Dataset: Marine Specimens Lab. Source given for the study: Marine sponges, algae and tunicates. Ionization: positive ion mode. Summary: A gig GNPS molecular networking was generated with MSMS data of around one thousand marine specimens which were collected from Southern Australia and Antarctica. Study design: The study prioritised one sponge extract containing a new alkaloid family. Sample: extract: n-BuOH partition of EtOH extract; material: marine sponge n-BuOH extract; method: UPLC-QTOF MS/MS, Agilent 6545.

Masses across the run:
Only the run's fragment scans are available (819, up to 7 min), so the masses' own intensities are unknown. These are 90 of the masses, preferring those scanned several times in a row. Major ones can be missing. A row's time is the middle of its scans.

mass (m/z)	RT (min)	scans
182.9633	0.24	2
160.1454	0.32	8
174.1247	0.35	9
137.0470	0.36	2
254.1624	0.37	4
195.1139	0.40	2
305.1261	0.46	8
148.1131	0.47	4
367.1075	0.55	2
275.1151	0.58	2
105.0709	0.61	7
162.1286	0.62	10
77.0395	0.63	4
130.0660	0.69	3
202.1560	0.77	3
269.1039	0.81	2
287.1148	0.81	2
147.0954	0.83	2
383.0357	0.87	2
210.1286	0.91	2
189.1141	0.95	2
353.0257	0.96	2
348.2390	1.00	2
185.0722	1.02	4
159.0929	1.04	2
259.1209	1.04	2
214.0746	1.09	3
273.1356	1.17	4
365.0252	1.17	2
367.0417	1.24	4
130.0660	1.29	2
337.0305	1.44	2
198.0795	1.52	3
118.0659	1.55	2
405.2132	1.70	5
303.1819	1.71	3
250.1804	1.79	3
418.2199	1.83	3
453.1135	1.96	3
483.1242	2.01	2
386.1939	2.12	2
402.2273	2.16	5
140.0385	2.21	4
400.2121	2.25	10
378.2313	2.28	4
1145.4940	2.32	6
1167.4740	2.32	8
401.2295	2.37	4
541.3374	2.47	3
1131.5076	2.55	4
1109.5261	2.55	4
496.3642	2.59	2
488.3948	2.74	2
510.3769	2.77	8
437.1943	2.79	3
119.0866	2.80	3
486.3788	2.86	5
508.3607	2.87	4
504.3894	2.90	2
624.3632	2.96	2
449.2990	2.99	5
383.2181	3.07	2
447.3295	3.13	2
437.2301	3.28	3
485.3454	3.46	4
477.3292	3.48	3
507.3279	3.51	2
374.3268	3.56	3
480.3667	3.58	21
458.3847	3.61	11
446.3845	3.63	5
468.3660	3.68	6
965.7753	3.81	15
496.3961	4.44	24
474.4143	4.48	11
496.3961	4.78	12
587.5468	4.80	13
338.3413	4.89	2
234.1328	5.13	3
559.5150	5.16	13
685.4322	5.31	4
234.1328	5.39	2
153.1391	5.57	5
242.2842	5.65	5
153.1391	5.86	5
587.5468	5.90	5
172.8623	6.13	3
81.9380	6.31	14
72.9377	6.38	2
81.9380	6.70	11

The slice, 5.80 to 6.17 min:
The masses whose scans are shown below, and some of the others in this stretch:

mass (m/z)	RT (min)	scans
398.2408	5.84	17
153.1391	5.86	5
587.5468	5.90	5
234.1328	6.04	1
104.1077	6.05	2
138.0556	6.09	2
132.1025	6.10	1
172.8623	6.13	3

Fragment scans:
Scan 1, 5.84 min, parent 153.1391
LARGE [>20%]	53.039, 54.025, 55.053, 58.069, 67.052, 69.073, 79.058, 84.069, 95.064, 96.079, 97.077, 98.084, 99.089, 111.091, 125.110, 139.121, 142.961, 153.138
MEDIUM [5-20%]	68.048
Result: Ion formula C9H17N2+; adduct and structure open. Some main peaks are unassigned, so the spectrum may be mixed.

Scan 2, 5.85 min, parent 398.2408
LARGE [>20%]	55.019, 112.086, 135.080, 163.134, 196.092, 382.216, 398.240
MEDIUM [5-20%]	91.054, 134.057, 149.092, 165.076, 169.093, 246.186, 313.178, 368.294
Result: Best ion formula, uncertain: C23H32N3O3+. This scan alone may not settle the call. Confidence 0.60.
Peak assignments:
- 55.019: C3H3O+
- 91.054: C7H7+
- 112.086: C5H10N3+
- 134.057: C3H8N3O3+
- 135.080: C9H11O+
- 149.092: C5H13N2O3+
- 246.186: C16H24NO+
- 313.178: C20H25O3+ (loss of C3H7N3)
- 398.240: precursor

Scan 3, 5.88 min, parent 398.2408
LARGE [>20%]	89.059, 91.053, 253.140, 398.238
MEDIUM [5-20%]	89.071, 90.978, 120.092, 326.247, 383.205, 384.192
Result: Best ion formula, uncertain: C21H33N3NaO3+. This ion alone may not settle the call. Confidence 0.69.
Peak assignments:
- 89.071: C3H9N2O+
- 90.978: C3NaO2+
- 326.247: C20H33NNaO+ (loss of CN2O2)
- 398.238: precursor

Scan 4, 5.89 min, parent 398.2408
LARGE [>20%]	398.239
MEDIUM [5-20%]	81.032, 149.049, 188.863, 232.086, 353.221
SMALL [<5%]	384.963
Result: Best ion formula, uncertain: C21H33N3NaO3+. This ion alone may not settle the call.

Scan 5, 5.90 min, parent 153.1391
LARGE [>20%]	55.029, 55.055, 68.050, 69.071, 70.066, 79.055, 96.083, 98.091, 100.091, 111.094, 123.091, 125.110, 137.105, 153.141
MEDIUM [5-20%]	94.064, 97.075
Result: Small ions: 79.055 C6H7+, 70.066 C4H8N+, 69.071 C5H9+, 68.050 C4H6N+, 55.055 C4H7+, 55.029 C2H3N2+. Often a marker: 70.066 (proline immonium); isomers are possible. Formula: undetermined. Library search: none.

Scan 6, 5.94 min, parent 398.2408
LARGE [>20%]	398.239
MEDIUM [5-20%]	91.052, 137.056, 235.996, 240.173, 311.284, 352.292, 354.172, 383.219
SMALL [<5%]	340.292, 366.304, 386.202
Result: Best ion formula, uncertain: C21H33N3NaO3+. This ion alone may not settle the call.

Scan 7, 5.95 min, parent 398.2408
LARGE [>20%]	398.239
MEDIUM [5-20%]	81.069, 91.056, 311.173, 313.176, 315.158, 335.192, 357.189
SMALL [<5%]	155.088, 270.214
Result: Best ion formula, uncertain: C21H33N3NaO3+. This ion alone may not settle the call.

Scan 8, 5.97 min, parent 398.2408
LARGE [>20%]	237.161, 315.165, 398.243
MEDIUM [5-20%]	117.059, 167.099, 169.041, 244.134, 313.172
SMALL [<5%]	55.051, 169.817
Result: Best ion formula, uncertain: C21H33N3NaO3+. This ion alone may not settle the call.

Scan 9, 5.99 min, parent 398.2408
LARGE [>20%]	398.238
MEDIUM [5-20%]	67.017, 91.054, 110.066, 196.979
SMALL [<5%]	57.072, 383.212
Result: Best ion formula, uncertain: C21H33N3NaO3+. This ion alone may not settle the call.

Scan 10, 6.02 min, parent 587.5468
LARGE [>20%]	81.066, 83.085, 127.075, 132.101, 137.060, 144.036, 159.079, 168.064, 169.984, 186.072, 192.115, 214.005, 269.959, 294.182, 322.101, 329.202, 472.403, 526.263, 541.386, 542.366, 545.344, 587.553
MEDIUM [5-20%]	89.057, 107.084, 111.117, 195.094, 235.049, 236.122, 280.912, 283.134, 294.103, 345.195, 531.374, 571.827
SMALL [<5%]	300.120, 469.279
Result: Small ions: 111.117 C8H15+, 83.085 C6H11+. Formula: undetermined. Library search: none.

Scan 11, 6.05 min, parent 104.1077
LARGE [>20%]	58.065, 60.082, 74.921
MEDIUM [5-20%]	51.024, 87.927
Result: Ion formula C5H14NO+; adduct and structure open. Confidence 0.98. Class: Organonitrogen compounds. This scan alone may not settle the call.
Peak assignments:
- 58.065: C3H8N+ (loss of C2H6O)

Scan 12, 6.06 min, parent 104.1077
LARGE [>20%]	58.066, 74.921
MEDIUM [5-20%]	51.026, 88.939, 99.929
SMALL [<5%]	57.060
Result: Ion formula C5H14NO+; adduct and structure open. Confidence 0.98. Class: Organonitrogen compounds. This scan alone may not settle the call.
Peak assignments:
- 58.066: C3H8N+ (loss of C2H6O)

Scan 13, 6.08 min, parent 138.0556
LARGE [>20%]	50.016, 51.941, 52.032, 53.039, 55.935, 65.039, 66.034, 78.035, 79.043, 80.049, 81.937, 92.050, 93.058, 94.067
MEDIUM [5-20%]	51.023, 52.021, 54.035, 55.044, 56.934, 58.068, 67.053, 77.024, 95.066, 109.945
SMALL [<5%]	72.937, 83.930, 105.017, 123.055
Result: Best ion formula, uncertain: C7H8NO2+. This scan alone may not settle the call. Confidence 0.89.
Peak assignments:
- 51.023: C4H3+ (loss of C3H5NO2)
- 53.039: C4H5+ (loss of C3H3NO2)
- 65.039: C5H5+ (loss of C2H3NO2)
- 66.034: C4H4N+ (loss of C3H4O2)
- 67.053: C5H7+ (loss of C2HNO2)
- 78.035: C5H4N+ (loss of C2H4O2)
- 92.050: C6H6N+ (loss of CH2O2)

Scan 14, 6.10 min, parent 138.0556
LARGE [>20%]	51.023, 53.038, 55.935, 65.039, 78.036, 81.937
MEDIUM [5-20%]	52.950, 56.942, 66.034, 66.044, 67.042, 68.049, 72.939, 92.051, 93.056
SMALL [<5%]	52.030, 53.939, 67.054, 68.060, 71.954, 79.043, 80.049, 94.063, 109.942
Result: Ion formula C7H8NO2+; adduct and structure open. This scan alone may not settle the call. Some main peaks are unassigned, so the spectrum may be mixed.

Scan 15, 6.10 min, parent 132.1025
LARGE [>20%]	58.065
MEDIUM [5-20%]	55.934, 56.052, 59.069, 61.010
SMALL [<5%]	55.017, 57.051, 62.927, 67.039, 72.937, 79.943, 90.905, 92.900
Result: Ion C6H14NO2+, likely [M+H]+ of C6H13NO2; structure open. Confidence 0.70. Class: Carboxylic acids and derivatives.
Peak assignments:
- 58.065: C3H8N+ (loss of C3H6O2)

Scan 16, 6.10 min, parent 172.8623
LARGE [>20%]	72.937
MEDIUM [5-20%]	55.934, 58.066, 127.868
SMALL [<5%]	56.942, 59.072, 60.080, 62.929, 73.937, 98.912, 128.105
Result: Likely inorganic or metal-containing ion. Confidence 0.80.

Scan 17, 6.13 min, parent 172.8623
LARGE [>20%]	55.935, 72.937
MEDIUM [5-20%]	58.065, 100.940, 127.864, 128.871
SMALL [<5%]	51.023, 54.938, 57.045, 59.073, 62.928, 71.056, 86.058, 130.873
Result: Likely inorganic or metal-containing ion. Confidence 0.80.

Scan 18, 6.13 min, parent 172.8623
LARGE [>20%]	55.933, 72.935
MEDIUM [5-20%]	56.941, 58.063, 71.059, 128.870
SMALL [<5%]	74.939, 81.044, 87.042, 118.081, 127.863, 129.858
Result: Likely inorganic or metal-containing ion. Confidence 0.80.

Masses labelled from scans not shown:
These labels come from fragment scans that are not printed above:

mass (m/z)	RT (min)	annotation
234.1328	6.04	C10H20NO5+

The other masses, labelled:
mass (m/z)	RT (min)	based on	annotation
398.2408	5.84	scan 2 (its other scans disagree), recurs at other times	tentatively C23H32N3O3+ (perhaps background, or a peak's tail)
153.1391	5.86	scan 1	probably C9H17N2+ (the spectrum may be mixed)
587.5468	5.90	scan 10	unknown
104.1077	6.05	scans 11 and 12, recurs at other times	probably C5H14NO+ (perhaps background, or a peak's tail)
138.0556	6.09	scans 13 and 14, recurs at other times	tentatively C7H8NO2+ (perhaps background, or a peak's tail)
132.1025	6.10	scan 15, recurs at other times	probably C6H13NO2 [M+H]+ (perhaps background, or a peak's tail)
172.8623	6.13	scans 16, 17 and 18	probably an inorganic or metal-containing ion